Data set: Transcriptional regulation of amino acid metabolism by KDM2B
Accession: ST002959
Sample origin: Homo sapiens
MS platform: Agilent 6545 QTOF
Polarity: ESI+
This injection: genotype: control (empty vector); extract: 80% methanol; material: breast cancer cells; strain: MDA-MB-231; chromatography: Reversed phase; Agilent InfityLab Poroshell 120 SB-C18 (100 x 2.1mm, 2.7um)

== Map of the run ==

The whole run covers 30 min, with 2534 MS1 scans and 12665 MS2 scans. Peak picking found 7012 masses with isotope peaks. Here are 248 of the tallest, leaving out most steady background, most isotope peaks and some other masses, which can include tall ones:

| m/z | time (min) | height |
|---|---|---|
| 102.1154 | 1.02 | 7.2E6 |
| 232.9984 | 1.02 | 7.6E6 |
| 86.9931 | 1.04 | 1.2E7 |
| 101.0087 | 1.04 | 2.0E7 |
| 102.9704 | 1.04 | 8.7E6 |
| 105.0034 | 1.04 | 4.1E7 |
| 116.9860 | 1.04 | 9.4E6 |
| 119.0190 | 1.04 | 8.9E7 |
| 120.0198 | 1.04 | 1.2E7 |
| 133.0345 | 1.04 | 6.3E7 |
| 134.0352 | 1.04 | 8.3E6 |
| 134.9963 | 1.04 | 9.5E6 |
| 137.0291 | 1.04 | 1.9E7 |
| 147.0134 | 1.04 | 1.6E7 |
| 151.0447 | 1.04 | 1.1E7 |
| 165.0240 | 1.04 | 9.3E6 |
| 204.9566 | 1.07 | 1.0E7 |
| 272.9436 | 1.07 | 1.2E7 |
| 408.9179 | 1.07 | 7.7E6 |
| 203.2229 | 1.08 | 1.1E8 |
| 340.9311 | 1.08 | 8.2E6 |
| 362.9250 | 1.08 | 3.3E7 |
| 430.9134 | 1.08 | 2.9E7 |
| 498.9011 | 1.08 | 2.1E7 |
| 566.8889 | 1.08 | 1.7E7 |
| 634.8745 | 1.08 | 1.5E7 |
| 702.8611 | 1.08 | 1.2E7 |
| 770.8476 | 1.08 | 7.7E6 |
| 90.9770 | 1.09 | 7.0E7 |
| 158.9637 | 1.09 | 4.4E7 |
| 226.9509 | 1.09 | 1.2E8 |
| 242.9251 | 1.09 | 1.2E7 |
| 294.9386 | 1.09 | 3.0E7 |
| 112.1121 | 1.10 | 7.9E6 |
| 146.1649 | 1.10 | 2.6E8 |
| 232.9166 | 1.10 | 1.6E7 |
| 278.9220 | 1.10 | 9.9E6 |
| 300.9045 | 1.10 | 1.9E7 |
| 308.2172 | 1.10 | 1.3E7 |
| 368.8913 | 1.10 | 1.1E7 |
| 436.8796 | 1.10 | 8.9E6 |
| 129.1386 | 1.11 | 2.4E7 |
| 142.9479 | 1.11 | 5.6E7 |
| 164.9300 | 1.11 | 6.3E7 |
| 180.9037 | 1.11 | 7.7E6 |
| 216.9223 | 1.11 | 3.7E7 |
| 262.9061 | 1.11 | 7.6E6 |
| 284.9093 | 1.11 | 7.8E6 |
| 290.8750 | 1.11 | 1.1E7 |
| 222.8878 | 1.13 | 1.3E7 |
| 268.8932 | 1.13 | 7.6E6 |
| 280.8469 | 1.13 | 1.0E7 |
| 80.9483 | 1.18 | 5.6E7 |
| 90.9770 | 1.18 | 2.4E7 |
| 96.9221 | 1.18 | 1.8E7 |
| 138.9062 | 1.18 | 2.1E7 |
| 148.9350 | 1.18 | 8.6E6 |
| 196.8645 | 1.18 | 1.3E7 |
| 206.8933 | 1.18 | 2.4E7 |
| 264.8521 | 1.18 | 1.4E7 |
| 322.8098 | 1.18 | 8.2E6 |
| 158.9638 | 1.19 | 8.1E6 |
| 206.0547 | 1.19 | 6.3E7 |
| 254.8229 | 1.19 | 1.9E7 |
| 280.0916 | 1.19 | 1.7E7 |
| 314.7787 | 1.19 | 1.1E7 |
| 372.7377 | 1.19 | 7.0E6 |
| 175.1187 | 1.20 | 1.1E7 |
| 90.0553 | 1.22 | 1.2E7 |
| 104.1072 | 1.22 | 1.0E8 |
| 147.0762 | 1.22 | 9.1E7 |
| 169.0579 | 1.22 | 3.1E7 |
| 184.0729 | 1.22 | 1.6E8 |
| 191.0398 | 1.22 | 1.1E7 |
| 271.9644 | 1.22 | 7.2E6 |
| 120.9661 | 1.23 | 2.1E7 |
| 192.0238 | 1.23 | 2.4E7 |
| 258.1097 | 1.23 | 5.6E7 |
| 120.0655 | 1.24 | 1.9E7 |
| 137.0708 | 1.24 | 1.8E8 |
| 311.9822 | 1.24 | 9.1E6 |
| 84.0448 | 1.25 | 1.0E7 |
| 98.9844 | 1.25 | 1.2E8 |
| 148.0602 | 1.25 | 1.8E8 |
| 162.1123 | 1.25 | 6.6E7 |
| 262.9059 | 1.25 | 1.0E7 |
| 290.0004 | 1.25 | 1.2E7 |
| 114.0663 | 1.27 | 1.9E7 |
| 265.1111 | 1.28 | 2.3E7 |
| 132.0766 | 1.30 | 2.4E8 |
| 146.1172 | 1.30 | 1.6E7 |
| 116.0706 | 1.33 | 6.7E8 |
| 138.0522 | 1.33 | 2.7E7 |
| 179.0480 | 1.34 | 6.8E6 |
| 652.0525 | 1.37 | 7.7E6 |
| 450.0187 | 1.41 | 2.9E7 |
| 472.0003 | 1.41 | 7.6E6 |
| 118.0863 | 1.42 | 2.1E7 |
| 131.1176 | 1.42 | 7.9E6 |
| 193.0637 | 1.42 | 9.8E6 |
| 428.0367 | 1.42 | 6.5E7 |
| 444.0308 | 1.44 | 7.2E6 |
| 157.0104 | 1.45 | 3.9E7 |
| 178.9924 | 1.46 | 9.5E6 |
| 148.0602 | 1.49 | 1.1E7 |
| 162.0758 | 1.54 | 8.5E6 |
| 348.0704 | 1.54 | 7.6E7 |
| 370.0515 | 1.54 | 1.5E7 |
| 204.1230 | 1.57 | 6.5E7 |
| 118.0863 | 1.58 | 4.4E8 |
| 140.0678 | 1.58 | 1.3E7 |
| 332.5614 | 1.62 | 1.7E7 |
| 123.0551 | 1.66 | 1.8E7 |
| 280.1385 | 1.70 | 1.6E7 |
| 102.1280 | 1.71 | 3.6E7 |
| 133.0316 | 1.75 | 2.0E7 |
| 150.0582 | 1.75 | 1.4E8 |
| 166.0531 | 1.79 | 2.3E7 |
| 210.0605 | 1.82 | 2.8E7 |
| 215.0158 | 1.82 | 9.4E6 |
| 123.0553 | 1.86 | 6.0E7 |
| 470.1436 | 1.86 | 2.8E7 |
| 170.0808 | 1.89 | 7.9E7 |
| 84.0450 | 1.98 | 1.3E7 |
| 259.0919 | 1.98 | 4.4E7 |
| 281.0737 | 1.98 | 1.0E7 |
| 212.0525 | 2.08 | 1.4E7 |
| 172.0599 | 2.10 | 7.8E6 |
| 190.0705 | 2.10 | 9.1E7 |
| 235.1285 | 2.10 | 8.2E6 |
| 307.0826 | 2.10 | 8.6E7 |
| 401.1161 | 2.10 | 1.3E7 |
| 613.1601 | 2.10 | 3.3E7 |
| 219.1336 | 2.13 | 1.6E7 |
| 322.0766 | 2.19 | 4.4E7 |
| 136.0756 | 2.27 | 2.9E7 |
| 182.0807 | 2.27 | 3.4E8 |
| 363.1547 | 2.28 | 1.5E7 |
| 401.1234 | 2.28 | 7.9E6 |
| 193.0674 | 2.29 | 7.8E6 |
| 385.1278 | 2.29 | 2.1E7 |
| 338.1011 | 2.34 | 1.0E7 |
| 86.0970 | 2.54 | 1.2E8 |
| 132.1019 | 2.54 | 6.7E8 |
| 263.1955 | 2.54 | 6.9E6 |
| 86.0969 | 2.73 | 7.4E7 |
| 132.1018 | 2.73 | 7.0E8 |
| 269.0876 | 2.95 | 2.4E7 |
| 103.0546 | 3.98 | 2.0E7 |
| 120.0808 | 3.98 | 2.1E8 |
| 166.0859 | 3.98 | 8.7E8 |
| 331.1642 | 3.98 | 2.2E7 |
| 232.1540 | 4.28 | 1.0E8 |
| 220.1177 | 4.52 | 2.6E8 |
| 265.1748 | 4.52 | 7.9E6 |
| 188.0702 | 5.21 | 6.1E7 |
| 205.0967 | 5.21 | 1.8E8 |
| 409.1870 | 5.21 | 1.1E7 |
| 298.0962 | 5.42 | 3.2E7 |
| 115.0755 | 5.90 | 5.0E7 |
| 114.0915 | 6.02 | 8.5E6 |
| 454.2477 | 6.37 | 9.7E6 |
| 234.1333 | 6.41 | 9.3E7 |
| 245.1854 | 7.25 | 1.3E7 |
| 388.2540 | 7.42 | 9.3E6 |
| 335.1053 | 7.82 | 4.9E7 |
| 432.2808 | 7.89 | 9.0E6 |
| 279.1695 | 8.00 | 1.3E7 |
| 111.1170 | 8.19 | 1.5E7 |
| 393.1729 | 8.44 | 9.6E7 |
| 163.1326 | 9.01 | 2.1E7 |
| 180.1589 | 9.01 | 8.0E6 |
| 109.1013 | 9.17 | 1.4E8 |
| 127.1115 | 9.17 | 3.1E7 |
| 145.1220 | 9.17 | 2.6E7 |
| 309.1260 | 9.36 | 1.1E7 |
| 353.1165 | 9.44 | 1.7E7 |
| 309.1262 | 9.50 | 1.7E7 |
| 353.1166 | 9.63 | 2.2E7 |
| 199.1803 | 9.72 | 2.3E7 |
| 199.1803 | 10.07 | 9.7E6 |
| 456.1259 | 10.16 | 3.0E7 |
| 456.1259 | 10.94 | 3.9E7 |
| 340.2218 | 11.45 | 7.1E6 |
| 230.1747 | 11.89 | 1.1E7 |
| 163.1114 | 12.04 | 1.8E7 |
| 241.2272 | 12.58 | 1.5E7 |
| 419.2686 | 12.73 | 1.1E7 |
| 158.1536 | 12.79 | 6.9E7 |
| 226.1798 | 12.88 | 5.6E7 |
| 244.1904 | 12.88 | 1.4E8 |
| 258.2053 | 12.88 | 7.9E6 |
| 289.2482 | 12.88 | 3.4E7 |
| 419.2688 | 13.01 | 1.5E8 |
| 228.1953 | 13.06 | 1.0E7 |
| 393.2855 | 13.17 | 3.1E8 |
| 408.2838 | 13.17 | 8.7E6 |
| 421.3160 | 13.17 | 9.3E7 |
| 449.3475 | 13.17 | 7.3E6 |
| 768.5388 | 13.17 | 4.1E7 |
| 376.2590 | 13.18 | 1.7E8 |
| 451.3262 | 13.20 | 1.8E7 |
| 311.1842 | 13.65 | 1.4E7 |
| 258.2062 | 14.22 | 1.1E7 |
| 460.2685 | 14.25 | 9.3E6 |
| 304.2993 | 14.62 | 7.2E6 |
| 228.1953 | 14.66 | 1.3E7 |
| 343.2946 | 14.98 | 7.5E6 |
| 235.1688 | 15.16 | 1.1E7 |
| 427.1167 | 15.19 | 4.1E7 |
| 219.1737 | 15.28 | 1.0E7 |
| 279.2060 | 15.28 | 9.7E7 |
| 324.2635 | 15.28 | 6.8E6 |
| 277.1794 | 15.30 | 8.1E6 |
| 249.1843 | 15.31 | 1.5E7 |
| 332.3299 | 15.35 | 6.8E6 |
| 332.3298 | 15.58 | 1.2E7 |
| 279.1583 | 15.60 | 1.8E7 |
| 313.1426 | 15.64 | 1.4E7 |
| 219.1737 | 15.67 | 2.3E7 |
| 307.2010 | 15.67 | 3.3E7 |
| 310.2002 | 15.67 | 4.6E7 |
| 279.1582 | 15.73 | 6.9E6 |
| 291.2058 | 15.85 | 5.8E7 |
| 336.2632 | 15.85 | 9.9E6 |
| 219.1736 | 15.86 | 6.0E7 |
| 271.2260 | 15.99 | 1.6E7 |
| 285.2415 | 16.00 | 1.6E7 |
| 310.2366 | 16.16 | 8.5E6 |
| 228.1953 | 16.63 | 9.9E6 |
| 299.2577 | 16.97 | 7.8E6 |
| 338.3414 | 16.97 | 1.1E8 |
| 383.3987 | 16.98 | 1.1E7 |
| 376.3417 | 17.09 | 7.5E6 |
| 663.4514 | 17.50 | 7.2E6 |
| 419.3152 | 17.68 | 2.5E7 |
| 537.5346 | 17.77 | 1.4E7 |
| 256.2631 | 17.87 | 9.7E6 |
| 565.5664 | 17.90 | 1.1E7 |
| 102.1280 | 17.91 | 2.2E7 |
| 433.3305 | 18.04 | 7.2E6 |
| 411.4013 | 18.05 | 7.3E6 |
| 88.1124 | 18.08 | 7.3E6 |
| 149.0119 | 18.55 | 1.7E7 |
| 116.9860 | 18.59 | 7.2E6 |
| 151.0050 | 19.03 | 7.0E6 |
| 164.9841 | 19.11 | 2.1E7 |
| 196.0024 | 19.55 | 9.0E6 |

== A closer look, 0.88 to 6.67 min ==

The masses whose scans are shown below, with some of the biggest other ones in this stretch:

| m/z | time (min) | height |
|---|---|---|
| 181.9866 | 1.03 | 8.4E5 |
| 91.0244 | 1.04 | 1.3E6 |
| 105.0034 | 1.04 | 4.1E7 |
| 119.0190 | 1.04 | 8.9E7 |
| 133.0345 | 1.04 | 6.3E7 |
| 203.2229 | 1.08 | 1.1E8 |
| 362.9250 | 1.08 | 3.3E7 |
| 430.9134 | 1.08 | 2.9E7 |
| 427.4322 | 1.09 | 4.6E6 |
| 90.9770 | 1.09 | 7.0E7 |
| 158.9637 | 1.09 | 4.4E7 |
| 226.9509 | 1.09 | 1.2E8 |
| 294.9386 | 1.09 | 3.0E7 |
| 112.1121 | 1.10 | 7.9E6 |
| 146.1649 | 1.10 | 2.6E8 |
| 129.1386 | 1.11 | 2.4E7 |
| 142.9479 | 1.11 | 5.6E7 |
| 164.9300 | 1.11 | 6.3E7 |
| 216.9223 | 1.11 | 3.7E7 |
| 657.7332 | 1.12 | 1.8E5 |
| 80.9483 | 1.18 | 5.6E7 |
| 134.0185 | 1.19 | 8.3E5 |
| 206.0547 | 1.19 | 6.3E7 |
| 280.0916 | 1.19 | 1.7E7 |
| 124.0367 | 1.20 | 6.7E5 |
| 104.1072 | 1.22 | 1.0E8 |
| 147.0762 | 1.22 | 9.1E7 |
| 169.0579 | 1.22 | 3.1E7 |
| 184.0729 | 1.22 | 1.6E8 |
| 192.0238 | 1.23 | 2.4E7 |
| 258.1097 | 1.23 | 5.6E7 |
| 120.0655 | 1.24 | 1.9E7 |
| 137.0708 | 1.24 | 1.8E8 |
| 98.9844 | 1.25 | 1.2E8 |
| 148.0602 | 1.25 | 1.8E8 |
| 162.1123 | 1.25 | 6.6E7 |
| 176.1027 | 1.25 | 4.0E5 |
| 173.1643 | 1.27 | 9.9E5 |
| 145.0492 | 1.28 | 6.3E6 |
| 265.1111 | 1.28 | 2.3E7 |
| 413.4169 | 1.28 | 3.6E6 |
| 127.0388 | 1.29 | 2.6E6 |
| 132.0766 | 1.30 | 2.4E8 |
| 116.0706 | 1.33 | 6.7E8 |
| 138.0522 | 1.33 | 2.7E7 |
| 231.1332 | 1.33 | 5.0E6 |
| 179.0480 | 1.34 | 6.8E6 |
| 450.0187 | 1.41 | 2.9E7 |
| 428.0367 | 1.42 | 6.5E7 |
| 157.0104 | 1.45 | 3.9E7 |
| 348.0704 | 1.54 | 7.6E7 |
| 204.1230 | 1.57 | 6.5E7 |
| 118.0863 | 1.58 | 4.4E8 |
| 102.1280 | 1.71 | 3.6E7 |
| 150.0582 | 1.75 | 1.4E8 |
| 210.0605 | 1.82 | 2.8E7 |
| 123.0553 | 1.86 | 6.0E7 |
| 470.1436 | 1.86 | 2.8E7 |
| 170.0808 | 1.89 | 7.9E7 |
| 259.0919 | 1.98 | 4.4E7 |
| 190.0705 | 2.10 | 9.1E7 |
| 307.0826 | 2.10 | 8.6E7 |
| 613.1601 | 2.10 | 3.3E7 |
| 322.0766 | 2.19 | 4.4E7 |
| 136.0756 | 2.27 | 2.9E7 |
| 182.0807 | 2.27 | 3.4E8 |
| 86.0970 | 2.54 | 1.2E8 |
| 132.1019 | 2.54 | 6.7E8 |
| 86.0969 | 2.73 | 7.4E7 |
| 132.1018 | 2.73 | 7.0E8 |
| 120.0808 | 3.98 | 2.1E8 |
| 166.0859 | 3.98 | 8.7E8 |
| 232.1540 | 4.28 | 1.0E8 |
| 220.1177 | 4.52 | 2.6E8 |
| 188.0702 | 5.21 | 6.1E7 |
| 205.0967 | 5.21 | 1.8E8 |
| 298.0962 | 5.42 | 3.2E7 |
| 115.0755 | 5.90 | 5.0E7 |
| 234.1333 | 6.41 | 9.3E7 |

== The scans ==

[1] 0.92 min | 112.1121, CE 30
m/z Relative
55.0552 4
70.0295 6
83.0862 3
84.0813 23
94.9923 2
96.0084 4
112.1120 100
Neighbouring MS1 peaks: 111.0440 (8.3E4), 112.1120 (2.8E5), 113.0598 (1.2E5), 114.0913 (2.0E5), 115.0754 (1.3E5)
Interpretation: Composition C7H14N+; not identified further. May be an in-source fragment.
Peak assignments: m/z 55.0552 C4H7+ (C3H7N lost); m/z 83.0862 C6H11+ (CH3N lost); m/z 84.0813 C5H10N+ (C2H4 lost); m/z 112.1120 precursor

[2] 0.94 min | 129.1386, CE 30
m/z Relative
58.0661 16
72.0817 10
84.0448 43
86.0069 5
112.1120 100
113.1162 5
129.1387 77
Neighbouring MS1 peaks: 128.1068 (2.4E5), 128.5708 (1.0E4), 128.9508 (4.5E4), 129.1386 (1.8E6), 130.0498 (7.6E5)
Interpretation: Composition C7H17N2+; not identified further. May be an in-source fragment.
Peak assignments: m/z 58.0661 C3H8N+ (C4H9N lost); m/z 72.0817 C4H10N+ (C3H7N lost); m/z 112.1120 C7H14N+ (NH3 lost); m/z 129.1387 precursor

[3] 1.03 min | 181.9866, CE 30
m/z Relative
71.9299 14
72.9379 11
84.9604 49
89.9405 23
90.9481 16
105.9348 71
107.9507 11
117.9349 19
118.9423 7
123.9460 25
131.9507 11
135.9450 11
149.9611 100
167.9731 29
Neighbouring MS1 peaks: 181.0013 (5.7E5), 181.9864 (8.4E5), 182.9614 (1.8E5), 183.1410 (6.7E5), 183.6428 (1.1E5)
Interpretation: Reads as inorganic or metal-containing ion.

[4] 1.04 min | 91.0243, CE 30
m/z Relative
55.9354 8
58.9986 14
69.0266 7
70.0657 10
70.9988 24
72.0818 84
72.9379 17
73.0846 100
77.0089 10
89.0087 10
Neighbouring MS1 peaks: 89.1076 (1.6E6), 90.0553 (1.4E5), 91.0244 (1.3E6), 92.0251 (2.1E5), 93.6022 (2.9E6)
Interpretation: Neutral losses: CH4O to 58.9986.

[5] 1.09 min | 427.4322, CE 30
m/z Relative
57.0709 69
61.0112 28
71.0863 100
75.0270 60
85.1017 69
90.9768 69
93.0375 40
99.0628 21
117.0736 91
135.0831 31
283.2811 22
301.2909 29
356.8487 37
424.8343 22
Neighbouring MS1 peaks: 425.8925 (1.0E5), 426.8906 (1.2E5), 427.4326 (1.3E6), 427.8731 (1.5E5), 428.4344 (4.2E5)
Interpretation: Fragments with one fitting formula: 85.1017 C6H13+, 71.0863 C5H11+.

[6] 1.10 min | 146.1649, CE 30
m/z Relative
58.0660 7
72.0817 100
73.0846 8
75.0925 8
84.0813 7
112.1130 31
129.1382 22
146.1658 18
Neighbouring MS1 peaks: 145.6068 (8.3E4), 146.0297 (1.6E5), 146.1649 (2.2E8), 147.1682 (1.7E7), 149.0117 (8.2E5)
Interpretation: Elutes with scan 2, and the two masses fit one molecule, C7H16N2, as [M+H]+ there and [M+NH4]+ here. The ion is then C7H20N3+.
Peak assignments: m/z 58.0660 C3H8N+ (C4H12N2 lost); m/z 72.0817 C4H10N+ (C3H10N2 lost); m/z 75.0925 C3H11N2+ (C4H9N lost); m/z 129.1382 C7H17N2+ (NH3 lost); m/z 146.1658 precursor

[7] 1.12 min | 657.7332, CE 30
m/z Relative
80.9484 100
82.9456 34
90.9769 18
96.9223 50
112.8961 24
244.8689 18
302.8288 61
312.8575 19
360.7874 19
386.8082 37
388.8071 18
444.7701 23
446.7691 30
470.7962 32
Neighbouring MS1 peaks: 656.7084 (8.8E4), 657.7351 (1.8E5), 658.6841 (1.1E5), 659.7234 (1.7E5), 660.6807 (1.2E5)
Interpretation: Reads as inorganic or metal-containing ion.

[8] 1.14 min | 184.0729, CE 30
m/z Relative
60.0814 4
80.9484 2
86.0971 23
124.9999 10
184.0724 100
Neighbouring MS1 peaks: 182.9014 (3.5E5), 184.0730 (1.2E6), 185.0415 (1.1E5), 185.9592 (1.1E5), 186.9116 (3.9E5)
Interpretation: Neutral losses: C3H9N to 124.9999, H3PO4 to 86.0971. Candidate ion formulas, none certain: C5H15NO4P+, score 0.74. Assuming C5H15NO4P+: assigned product ions: 124.9999 C2H6O4P+, 86.0971 C5H12N+, 60.0814 C3H10N+.

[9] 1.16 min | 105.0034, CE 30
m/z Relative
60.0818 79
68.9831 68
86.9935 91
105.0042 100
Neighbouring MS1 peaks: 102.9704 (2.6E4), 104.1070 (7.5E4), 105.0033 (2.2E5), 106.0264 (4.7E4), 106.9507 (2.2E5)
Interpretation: Likely magnesium adduct ion: MgCH5O4+. This scan alone may not settle the call.

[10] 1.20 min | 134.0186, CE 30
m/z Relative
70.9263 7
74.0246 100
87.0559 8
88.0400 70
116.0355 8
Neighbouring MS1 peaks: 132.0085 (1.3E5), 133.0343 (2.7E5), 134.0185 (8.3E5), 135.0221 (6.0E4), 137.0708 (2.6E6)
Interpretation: Unassigned.

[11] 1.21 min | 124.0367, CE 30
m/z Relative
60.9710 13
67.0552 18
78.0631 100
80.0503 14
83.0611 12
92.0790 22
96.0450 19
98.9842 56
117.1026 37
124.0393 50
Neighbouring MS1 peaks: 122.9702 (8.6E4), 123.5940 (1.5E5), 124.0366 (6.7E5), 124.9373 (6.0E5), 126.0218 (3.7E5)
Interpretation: Unassigned.

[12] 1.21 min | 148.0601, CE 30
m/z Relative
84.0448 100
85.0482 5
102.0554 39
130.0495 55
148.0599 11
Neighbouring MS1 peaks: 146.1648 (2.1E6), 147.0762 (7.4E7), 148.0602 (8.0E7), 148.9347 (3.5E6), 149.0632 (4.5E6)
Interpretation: [M+H]+ of glutamic acid (C5H9NO4); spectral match. OC(=O)CCC(N)C(=O)O.
Peak assignments: m/z 84.0448 C4H6NO+ (CH2O2 + H2O lost); m/z 102.0554 C4H8NO2+ (CH2O2 lost); m/z 130.0495 C5H8NO3+ (H2O lost); m/z 148.0599 precursor

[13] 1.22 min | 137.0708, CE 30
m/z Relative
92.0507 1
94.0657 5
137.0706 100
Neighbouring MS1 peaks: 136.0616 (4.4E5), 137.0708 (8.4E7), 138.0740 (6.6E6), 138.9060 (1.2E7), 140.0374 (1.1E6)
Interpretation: Composition C7H9N2O+; not identified further.
Peak assignments: m/z 92.0507 C6H6N+ (CH3NO lost); m/z 94.0657 C6H8N+ (HNCO lost); m/z 137.0706 precursor

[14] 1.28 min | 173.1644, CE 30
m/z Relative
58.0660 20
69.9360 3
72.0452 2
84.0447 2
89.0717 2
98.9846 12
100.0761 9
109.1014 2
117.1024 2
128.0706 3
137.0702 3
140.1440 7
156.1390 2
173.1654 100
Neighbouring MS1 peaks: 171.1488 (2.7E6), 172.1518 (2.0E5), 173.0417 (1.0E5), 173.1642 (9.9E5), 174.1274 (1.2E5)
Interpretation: C9H21N2O+; most likely C9H20N2O as [M+H]+. No structure assigned.
Peak assignments: m/z 58.0660 C3H8N+; m/z 72.0452 C3H6NO+; m/z 84.0447 C4H6NO+; m/z 89.0717 C3H9N2O+ (C6H12 lost); m/z 100.0761 C5H10NO+ (C4H11N lost); m/z 109.1014 C8H13+; m/z 117.1024 C5H13N2O+ (C4H8 lost); m/z 156.1390 C9H18NO+ (NH3 lost); m/z 173.1654 precursor

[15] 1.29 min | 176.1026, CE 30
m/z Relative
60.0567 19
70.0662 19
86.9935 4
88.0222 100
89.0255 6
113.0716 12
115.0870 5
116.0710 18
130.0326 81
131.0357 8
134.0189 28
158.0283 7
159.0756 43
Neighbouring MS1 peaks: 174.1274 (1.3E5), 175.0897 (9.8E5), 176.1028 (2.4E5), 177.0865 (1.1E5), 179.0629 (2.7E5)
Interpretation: Best ion formula, uncertain: C6H14N3O3+. Some main peaks are unassigned, so the spectrum may be mixed.

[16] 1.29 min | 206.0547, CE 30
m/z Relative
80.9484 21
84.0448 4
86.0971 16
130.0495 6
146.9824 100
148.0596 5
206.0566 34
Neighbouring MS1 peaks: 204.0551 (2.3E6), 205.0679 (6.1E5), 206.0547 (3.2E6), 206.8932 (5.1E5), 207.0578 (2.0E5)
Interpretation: [M+Na]+ of C5H14NO4P, probably Phosphocholine, C[N+](C)(C)CCOP(=O)([O-])O.
Peak assignments: m/z 84.0448 C4H6NO+; m/z 86.0971 C5H12N+; m/z 146.9824 C2H5NaO4P+ (C3H9N lost); m/z 206.0566 precursor
Chance of each structure for C5H14NO4P [M+Na]+: Phosphocholine, C[N+](C)(C)CCOP(=O)([O-])O 0.72; other 0.28

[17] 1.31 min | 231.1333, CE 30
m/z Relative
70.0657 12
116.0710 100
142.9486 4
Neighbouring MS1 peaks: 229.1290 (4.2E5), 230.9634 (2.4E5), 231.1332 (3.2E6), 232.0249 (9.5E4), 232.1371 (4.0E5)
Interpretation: Composition C10H19N2O4+; not identified further.
Peak assignments: m/z 70.0657 C4H8N+; m/z 116.0710 C5H10NO2+

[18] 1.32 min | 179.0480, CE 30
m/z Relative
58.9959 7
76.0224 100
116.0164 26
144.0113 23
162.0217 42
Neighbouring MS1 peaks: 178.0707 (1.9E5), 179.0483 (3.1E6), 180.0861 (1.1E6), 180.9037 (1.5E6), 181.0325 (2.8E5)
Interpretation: [M+H]+ of C5H10N2O3S: Cys-gly, NC(CS)C(=O)NCC(=O)O, or an isomer much like it. Class: Carboxylic acids and derivatives.
Peak assignments: m/z 58.9959 C2H3S+; m/z 76.0224 C2H6NS+; m/z 116.0164 C4H6NOS+ (CH5NO2 lost); m/z 144.0113 C5H6NO2S+ (H2O + NH3 lost); m/z 162.0217 C5H8NO3S+ (NH3 lost)

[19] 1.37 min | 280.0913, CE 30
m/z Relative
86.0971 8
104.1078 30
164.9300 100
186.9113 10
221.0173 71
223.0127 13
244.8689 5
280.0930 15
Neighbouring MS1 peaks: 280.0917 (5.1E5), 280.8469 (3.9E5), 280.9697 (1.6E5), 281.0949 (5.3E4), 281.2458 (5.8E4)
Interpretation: Composition C8H20NNaO6P+; not identified further. Some main peaks are unassigned, so the spectrum may be mixed.

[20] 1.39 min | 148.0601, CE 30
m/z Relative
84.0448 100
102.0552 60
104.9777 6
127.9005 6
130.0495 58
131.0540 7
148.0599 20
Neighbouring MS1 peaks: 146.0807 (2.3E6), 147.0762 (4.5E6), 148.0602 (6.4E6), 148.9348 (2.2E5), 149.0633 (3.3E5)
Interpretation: [M+H]+ of C5H9NO4, probably glutamic acid, NC(CCC(=O)O)C(=O)O.
Peak assignments: m/z 84.0448 C4H6NO+ (CH2O2 + H2O lost); m/z 102.0552 C4H8NO2+ (CH2O2 lost); m/z 130.0495 C5H8NO3+ (H2O lost); m/z 148.0599 precursor
Chance of each structure for C5H9NO4 [M+H]+: glutamic acid, NC(CCC(=O)O)C(=O)O 0.80; other 0.20

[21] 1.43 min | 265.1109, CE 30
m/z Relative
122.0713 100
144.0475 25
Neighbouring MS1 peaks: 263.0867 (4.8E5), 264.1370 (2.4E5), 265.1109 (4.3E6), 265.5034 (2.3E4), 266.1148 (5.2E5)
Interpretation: Composition C12H17N4OS+; not identified further.
Peak assignments: m/z 122.0713 C6H8N3+; m/z 144.0475 C6H10NOS+

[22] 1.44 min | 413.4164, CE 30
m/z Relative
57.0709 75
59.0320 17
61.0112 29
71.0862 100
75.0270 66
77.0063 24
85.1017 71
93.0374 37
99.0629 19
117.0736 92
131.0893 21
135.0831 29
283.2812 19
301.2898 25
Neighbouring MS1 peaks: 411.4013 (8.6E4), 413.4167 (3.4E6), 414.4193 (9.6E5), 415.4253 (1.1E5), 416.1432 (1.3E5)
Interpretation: Fragments with one fitting formula: 85.1017 C6H13+, 71.0862 C5H11+.

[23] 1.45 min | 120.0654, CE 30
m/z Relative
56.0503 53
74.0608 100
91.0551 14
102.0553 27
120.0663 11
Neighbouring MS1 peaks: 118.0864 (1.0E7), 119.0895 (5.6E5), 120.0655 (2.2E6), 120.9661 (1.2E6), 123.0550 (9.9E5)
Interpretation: C4H10NO3+; most likely C4H9NO3 as [M+H]+. No structure assigned. Class: Carboxylic acids and derivatives.
Peak assignments: m/z 56.0503 C3H6N+ (CH2O2 + H2O lost); m/z 74.0608 C3H8NO+ (CH2O2 lost); m/z 102.0553 C4H8NO2+ (H2O lost); m/z 120.0663 precursor
Chance of each structure for C4H9NO3 [M+H]+: threonine, CC(O)C(N)C(=O)O 0.16; other 0.84

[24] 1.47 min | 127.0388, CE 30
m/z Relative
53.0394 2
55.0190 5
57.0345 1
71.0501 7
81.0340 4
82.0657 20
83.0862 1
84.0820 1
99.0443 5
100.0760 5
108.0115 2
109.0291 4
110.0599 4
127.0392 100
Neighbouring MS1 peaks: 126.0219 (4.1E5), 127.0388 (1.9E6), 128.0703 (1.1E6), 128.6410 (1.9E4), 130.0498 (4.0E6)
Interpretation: Composition C6H7O3+; not identified further.

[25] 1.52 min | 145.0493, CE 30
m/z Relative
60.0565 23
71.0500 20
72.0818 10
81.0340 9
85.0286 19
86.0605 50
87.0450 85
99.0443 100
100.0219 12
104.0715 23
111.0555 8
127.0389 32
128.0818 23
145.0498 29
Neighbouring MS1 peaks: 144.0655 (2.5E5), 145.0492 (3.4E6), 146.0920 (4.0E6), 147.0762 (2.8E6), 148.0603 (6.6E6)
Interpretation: Composition C6H9O4+; not identified further.
Peak assignments: m/z 71.0500 C4H7O+ (C2H2O3 lost); m/z 81.0340 C5H5O+ (CH2O2 + H2O lost); m/z 85.0286 C4H5O2+ (C2H4O2 lost); m/z 87.0450 C4H7O2+ (C2H2O2 lost); m/z 99.0443 C5H7O2+ (CH2O2 lost); m/z 127.0389 C6H7O3+ (H2O lost); m/z 145.0498 precursor

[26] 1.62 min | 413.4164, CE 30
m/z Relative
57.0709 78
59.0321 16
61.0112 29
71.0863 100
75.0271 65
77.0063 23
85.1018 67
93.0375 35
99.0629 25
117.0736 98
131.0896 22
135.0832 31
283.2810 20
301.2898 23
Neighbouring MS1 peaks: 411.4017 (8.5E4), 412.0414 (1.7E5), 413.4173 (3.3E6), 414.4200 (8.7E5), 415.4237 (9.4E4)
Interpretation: Fragments with one fitting formula: 85.1018 C6H13+.

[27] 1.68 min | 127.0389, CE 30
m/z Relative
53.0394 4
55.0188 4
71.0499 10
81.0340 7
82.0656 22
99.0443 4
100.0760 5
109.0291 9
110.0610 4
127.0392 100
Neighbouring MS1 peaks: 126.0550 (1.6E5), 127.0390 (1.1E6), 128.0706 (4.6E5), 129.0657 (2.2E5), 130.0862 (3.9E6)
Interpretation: Comes out with scan 25, whose fragments include this mass, so it may be a piece broken off in the ion source. From this scan alone: Composition C6H7O3+; not identified further.
Peak assignments: m/z 53.0394 C4H5+ (C2H2O3 lost); m/z 55.0188 C3H3O+ (C3H4O2 lost); m/z 71.0499 C4H7O+ (C2O2 lost); m/z 81.0340 C5H5O+ (CH2O2 lost); m/z 99.0443 C5H7O2+ (CO lost); m/z 109.0291 C6H5O2+ (H2O lost); m/z 127.0392 precursor

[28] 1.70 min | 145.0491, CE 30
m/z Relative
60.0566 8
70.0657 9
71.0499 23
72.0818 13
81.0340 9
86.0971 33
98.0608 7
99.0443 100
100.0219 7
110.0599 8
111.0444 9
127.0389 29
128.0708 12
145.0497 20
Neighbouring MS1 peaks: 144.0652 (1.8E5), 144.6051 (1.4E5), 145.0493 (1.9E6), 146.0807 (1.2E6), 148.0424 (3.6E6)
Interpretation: Neutral losses: H2O to 127.0389, CH2O2 to 99.0443, C2H2O3 to 71.0499. Fragments with one fitting formula: 111.0444 C6H7O2+, 99.0443 C5H7O2+, 81.0340 C5H5O+.

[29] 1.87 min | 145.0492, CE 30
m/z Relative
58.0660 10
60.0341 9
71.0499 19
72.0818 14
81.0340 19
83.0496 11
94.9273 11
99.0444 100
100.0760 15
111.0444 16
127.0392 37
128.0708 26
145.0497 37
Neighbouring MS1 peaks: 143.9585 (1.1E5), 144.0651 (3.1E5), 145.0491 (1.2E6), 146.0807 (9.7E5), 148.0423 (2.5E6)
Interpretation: Composition C6H9O4+; not identified further. May be an in-source fragment.
Peak assignments: m/z 71.0499 C4H7O+ (C2H2O3 lost); m/z 81.0340 C5H5O+ (CH2O2 + H2O lost); m/z 83.0496 C5H7O+ (CH2O3 lost); m/z 99.0444 C5H7O2+ (CH2O2 lost); m/z 127.0392 C6H7O3+ (H2O lost); m/z 145.0497 precursor

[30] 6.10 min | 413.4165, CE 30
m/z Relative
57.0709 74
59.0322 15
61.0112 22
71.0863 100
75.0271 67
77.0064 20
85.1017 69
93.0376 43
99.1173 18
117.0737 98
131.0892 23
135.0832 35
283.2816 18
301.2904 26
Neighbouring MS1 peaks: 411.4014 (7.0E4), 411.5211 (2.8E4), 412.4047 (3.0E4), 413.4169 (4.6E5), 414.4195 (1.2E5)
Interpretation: Fragments with one fitting formula: 99.1173 C7H15+, 85.1017 C6H13+.

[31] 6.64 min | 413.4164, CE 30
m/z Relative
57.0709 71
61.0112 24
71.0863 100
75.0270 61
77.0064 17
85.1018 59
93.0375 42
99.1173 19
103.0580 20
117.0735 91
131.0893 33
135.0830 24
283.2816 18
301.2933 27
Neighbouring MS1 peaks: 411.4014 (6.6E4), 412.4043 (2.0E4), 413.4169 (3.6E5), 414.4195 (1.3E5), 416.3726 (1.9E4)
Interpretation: Fragments with one fitting formula: 99.1173 C7H15+, 85.1018 C6H13+, 71.0863 C5H11+.

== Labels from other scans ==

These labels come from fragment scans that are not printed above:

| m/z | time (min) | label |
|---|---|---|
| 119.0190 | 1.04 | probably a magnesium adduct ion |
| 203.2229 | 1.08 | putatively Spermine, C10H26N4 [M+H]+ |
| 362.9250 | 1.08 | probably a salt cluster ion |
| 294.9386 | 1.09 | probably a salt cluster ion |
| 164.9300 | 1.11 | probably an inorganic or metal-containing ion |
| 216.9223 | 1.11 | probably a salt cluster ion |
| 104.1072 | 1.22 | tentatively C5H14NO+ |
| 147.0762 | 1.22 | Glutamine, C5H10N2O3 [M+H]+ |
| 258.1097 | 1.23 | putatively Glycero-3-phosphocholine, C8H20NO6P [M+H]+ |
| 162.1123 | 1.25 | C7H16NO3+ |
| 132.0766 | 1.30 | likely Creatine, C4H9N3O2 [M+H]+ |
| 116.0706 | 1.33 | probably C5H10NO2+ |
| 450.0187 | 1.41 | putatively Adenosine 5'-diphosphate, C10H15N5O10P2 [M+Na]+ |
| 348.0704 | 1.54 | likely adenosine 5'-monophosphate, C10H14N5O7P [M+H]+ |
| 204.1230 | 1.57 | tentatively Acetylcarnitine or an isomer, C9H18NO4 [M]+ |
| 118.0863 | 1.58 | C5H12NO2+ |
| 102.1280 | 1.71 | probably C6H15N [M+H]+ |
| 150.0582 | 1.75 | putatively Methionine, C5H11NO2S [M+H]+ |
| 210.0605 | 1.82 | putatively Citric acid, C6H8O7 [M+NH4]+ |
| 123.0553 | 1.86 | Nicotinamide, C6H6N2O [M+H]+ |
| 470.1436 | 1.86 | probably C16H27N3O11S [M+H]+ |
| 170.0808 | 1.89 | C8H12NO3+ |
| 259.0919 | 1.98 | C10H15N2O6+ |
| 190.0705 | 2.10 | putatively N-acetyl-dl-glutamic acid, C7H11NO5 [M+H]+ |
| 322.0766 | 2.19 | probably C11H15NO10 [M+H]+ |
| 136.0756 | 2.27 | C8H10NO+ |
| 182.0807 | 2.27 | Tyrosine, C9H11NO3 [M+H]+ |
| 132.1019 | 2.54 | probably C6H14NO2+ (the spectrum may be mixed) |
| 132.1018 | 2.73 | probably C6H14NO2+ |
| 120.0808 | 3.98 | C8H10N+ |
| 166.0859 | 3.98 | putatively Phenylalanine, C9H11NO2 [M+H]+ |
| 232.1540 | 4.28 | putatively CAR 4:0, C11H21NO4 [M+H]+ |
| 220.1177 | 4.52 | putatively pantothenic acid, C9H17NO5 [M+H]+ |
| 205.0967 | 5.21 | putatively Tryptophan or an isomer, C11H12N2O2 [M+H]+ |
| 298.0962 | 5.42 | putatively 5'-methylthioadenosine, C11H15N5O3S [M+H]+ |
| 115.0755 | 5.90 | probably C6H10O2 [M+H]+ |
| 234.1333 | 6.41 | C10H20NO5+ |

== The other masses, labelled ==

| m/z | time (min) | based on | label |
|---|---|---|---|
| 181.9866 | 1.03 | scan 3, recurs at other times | probably an inorganic or metal-containing ion (perhaps background, or a peak's tail) |
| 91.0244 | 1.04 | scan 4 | unassigned |
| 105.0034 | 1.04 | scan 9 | probably a magnesium adduct ion |
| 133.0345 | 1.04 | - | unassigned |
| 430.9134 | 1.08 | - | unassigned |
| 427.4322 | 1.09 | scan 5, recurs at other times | unassigned (perhaps background, or a peak's tail) |
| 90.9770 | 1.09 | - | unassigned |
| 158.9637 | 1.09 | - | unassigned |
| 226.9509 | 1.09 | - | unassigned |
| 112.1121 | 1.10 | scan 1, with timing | probably [M+H-NH3]+ of the molecule that gives 146.1649 (C7H16N2) |
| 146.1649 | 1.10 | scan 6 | C7H20N3+, which with 129.1386 and 112.1121 fits [M+NH4]+ of C7H16N2 |
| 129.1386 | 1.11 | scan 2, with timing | probably [M+H]+ of the molecule that gives 146.1649 (C7H16N2) |
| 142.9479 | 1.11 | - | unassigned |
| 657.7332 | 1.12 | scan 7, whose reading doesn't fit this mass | unassigned |
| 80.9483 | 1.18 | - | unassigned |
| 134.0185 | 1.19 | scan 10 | unassigned |
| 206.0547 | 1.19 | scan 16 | likely Phosphocholine, C5H14NO4P [M+Na]+ |
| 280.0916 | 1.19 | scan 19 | probably C8H20NNaO6P+ (the spectrum may be mixed) |
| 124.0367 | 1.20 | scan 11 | unassigned |
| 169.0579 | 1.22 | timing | probably [M+Na]+ of the molecule that gives 147.0762 (Glutamine) |
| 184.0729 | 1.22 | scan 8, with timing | probably [M+H]+ of the molecule that gives 206.0547 (likely Phosphocholine) |
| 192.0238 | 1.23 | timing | probably [M+2Na-H]+ of the molecule that gives 148.0602 (putatively glutamic acid) |
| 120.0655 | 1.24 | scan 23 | probably C4H9NO3 [M+H]+ |
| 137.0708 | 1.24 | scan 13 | C7H9N2O+ |
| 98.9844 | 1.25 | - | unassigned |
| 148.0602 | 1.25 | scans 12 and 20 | putatively glutamic acid, C5H9NO4 [M+H]+ |
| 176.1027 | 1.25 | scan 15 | tentatively C6H14N3O3+ (the spectrum may be mixed) |
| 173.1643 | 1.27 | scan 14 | probably C9H20N2O [M+H]+ |
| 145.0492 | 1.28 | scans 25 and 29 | C6H9O4+ |
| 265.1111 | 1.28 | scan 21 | C12H17N4OS+ |
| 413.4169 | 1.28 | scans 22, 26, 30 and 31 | unassigned |
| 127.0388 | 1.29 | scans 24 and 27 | probably C6H7O3+ |
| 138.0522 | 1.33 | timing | probably [M+Na]+ of the molecule that gives 116.0706 (C5H9NO2) |
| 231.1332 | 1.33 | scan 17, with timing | probably [2M+H]+ of the molecule that gives 116.0706 (C5H9NO2) |
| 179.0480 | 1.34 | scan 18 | Cys-gly or an isomer, C5H10N2O3S [M+H]+ |
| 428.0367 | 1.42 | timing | probably [M+H]+ of the molecule that gives 450.0187 (putatively Adenosine 5'-diphosphate) |
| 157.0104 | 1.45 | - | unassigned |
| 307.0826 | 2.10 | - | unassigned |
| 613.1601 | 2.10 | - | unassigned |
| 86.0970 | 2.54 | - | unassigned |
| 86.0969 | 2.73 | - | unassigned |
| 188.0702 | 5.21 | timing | probably [M+H-NH3]+ of the molecule that gives 205.0967 (putatively Tryptophan or an isomer) |

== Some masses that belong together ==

- At 1.10 min, 3 masses probably come from one molecule, C7H16N2: 146.1649 [M+NH4]+, 129.1386 [M+H]+ and 112.1121 [M+H-NH3]+.
- At 1.19 min, 2 masses probably come from one molecule, likely Phosphocholine (C5H14NO4P): 206.0547 [M+Na]+ and 184.0729 [M+H]+.
- At 1.22 min, 2 masses probably come from one molecule, Glutamine (C5H10N2O3): 147.0762 [M+H]+ and 169.0579 [M+Na]+.
- At 1.25 min, 2 masses probably come from one molecule, putatively glutamic acid (C5H9NO4): 148.0602 [M+H]+ and 192.0238 [M+2Na-H]+.
- At 1.33 min, 3 masses probably come from one molecule, C5H9NO2: 116.0706 [M+H]+, 138.0522 [M+Na]+ and 231.1332 [2M+H]+.
- At 1.41 min, 2 masses probably come from one molecule, putatively Adenosine 5'-diphosphate (C10H15N5O10P2): 450.0187 [M+Na]+ and 428.0367 [M+H]+.
- At 5.21 min, 2 masses probably come from one molecule, putatively Tryptophan or an isomer (C11H12N2O2): 205.0967 [M+H]+ and 188.0702 [M+H-NH3]+.